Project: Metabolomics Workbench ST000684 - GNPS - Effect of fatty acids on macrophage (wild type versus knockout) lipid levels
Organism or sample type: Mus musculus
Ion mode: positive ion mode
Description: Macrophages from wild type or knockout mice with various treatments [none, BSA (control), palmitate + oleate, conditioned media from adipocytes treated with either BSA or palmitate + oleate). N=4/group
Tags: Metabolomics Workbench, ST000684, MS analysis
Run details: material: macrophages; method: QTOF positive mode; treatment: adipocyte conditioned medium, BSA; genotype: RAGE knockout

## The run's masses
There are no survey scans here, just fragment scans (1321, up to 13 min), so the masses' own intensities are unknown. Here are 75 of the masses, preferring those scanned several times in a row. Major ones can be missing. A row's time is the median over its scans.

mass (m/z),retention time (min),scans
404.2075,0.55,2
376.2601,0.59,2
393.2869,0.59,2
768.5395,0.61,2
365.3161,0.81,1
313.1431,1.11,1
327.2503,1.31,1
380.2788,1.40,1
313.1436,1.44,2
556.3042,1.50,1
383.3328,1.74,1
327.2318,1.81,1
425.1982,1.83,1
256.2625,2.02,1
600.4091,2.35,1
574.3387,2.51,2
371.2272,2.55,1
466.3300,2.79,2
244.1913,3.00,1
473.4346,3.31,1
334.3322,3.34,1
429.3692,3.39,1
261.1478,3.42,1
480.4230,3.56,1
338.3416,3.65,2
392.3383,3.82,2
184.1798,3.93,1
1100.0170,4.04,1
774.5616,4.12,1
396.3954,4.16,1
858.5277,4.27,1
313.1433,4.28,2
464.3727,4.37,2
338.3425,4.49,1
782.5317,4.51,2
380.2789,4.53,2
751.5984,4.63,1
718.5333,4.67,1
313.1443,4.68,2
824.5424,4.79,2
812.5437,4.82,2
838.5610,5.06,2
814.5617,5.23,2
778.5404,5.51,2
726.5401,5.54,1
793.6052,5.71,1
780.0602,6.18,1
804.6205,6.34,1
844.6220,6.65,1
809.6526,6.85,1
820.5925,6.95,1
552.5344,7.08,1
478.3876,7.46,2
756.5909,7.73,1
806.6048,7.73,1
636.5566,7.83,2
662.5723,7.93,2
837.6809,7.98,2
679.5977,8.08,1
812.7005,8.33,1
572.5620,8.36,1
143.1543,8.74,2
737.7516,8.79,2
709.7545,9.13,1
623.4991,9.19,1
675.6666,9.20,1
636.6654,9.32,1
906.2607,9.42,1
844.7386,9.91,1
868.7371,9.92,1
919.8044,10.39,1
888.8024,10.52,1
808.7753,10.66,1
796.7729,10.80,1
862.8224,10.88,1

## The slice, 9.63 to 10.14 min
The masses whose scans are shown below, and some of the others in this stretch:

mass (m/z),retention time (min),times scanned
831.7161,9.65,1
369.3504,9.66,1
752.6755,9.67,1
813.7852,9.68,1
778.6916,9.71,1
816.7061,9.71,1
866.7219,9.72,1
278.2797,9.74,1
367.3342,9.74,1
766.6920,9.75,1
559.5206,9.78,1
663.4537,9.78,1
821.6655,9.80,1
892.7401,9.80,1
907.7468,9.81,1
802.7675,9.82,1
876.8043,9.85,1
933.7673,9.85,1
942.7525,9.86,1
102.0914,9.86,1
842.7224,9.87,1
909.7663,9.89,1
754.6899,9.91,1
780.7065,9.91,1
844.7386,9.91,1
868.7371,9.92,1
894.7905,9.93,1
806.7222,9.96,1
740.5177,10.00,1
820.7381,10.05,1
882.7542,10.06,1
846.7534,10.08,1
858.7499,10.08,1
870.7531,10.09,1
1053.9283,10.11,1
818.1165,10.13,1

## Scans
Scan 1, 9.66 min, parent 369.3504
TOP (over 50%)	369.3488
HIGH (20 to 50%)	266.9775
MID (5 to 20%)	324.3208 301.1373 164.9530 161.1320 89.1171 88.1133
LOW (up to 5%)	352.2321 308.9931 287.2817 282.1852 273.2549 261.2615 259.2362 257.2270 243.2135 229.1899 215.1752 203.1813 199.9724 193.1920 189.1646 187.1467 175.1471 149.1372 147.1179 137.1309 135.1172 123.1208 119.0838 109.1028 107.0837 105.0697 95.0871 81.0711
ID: Tentative composition C27H45+. This scan alone may not settle the call.

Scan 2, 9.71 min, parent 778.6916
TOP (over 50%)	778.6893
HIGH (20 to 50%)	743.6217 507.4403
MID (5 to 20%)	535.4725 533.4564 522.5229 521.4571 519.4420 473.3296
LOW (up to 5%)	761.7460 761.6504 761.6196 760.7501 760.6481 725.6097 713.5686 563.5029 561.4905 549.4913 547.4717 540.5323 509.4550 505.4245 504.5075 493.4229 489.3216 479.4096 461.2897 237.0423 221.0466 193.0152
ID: The ion is C48H92NO6+. Likely class: Glycerolipids.
Peak assignments: 493.4229: C31H57O4+; 505.4245: C32H57O4+; 507.4403: C32H59O4+; 519.4420: C33H59O4+; 521.4571: C33H61O4+; 522.5229: C34H68NO2+; 533.4564: C34H61O4+; 535.4725: C34H63O4+; 540.5323: C34H70NO3+; 547.4717: C35H63O4+; 561.4905: C36H65O4+; 778.6893: C48H92NO6+ (precursor)

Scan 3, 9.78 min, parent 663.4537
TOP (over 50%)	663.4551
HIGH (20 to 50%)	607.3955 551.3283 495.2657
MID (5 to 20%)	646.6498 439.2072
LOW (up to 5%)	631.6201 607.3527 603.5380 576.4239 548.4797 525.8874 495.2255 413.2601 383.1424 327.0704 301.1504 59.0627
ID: Tentative composition C42H64O4P+. This scan alone may not settle the call.
Peak assignments: 383.1424: C22H24O4P+; 495.2657: C30H40O4P+; 551.3283: C34H48O4P+; 663.4551: C42H64O4P+ (precursor)

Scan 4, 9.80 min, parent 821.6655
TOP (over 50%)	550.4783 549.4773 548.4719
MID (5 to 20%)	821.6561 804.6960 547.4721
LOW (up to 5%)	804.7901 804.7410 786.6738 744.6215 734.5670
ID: Tentative composition C51H90NaO6+. Another ion of the same compound would help confirm this.

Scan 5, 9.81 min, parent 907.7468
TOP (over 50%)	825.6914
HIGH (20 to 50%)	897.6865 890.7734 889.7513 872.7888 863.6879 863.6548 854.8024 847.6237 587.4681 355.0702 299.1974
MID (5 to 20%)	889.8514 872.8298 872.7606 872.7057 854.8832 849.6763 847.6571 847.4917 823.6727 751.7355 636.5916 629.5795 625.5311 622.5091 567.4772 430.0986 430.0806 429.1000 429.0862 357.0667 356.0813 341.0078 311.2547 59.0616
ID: Tentative composition C57H99N2O6+. Another ion of the same compound would help confirm this.

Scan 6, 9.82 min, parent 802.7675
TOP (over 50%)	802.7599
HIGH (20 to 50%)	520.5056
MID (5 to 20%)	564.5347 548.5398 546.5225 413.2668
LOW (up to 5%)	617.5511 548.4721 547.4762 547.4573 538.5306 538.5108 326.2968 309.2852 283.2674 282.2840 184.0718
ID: Tentative composition C52H100NO4+.
Peak assignments: 520.5056: C34H66NO2+; 546.5225: C36H68NO2+; 548.5398: C36H70NO2+; 564.5347: C36H70NO3+; 802.7599: C52H100NO4+ (precursor)

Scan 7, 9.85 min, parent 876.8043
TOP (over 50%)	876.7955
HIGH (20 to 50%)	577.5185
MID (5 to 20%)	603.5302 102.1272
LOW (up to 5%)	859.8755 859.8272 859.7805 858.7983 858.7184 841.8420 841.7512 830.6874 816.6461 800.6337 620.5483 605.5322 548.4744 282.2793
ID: The ion is C55H106NO6+. Likely class: Glycerolipids.
Peak assignments: 577.5185: C37H69O4+; 859.7805: C55H103O6+ (NH3 lost); 876.7955: C55H106NO6+ (precursor)

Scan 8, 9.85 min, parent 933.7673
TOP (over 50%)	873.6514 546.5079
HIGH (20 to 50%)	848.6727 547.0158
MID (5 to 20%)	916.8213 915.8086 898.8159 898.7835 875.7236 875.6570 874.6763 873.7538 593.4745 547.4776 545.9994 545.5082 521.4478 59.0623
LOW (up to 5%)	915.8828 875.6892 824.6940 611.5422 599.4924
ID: Tentative composition C59H101N2O6+. Another ion of the same compound would help confirm this.

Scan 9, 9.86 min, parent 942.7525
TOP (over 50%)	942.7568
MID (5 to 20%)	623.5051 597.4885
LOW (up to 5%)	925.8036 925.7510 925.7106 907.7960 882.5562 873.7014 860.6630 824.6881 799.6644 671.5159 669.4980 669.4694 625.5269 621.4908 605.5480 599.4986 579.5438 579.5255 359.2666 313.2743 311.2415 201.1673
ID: The ion is C61H100NO6+. Likely class: Glycerolipids.
Peak assignments: 313.2743: C19H37O3+; 597.4885: C39H65O4+; 605.5480: C39H73O4+; 623.5051: C41H67O4+; 669.4980: C41H67NO6+•; 671.5159: C41H69NO6+•; 799.6644: C54H87O4+; 824.6881: C56H90NO3+; 873.7014: C57H93O6+ (C4H7N lost); 925.7510: C61H99NO5+•; 942.7568: C61H100NO6+ (precursor)

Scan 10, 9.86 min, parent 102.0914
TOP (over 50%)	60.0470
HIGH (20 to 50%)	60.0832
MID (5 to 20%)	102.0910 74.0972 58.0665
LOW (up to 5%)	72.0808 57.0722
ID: Tentative composition C5H12NO+.

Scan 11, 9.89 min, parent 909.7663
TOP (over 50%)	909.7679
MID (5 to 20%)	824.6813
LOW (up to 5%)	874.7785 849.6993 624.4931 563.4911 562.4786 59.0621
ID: Tentative composition C57H101N2O6+. Another ion of the same compound would help confirm this.
Peak assignments: 563.4911: C38H63N2O+; 824.6813: C52H90NO6+ (C5H11N lost); 849.6993: C55H93O6+ (C2H8N2 lost); 909.7679: C57H101N2O6+ (precursor)

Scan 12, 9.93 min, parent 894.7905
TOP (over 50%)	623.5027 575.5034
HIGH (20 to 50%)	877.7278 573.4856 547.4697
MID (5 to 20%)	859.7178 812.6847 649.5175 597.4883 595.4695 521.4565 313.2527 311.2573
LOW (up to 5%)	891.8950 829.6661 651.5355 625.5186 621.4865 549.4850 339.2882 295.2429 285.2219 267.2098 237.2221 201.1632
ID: Tentative composition C58H104NO5+.
Peak assignments: 285.2219: C20H29O+; 311.2573: C19H35O3+; 313.2527: C22H33O+; 339.2882: C21H39O3+; 521.4565: C33H61O4+; 547.4697: C35H63O4+; 549.4850: C35H65O4+; 573.4856: C37H65O4+; 575.5034: C37H67O4+; 595.4695: C39H63O4+; 597.4883: C39H65O4+; 623.5027: C41H67O4+

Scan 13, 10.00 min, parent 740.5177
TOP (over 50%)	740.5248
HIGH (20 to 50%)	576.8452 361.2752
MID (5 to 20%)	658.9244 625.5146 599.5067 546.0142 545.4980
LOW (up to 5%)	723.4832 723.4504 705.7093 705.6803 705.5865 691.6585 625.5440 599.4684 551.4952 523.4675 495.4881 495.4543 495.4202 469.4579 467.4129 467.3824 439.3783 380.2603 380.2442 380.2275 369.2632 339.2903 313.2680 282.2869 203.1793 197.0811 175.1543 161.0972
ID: Tentative composition C39H76NNaO8P+. Another ion of the same compound would help confirm this.
Peak assignments: 197.0811: C10H13O4+; 203.1793: C15H23+; 339.2903: C21H39O3+; 361.2752: C23H37O3+; 380.2442: C21H34NO5+; 495.4543: C33H60NaO+; 523.4675: C31H64NaO4+; 625.5146: C34H74O7P+; 740.5248: C39H76NNaO8P+ (precursor)

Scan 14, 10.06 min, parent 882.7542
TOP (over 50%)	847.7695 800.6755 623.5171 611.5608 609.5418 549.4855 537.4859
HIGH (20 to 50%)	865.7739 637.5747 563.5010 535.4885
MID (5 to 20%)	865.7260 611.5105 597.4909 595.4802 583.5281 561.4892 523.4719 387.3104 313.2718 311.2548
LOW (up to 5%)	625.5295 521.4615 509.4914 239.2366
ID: Tentative composition C56H100NO6+.
Peak assignments: 313.2718: C19H37O3+; 387.3104: C22H43O5+; 523.4719: C33H63O4+; 535.4885: C38H63O+; 537.4859: C34H65O4+; 549.4855: C35H65O4+; 561.4892: C36H65O4+; 563.5010: C36H67O4+; 583.5281: C36H71O5+; 597.4909: C39H65O4+; 609.5418: C38H73O5+; 611.5608: C38H75O5+; 637.5747: C40H77O5+; 800.6755: C50H90NO6+ (C6H10 lost); 865.7260: C56H97O6+ (NH3 lost)

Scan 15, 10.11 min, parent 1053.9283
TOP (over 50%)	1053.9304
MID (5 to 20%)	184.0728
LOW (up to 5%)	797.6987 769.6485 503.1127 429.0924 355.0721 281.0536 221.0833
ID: Reads as siloxane background ion.

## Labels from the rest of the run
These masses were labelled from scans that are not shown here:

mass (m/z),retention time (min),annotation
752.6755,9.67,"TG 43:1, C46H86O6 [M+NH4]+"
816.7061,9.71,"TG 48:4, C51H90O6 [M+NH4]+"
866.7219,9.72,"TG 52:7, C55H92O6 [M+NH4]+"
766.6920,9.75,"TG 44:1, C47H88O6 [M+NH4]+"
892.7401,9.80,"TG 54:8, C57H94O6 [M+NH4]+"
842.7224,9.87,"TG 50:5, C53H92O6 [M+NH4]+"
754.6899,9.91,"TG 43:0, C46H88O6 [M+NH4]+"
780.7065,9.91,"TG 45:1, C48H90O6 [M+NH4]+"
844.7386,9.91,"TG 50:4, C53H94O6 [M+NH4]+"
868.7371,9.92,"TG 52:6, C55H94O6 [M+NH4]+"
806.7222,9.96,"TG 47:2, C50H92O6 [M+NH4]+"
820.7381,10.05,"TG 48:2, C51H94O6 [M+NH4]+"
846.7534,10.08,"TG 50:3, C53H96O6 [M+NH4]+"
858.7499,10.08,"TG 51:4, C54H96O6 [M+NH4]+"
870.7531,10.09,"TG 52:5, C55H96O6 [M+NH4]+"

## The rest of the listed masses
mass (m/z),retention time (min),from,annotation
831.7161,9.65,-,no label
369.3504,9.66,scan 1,tentatively C27H45+
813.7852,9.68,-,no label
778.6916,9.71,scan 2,C48H92NO6+
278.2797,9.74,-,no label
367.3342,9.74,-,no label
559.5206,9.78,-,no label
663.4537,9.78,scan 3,tentatively C42H64O4P+
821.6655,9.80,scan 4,tentatively C51H90NaO6+
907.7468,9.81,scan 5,tentatively C57H99N2O6+
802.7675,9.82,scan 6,tentatively C52H100NO4+
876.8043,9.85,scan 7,C55H106NO6+
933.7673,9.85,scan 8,tentatively C59H101N2O6+
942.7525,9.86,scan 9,C61H100NO6+
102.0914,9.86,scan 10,tentatively C5H12NO+
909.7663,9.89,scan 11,tentatively C57H101N2O6+
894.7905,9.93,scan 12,tentatively C58H104NO5+
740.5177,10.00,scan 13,tentatively C39H76NNaO8P+
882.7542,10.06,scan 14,tentatively C56H100NO6+
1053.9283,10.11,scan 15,probably a siloxane background ion
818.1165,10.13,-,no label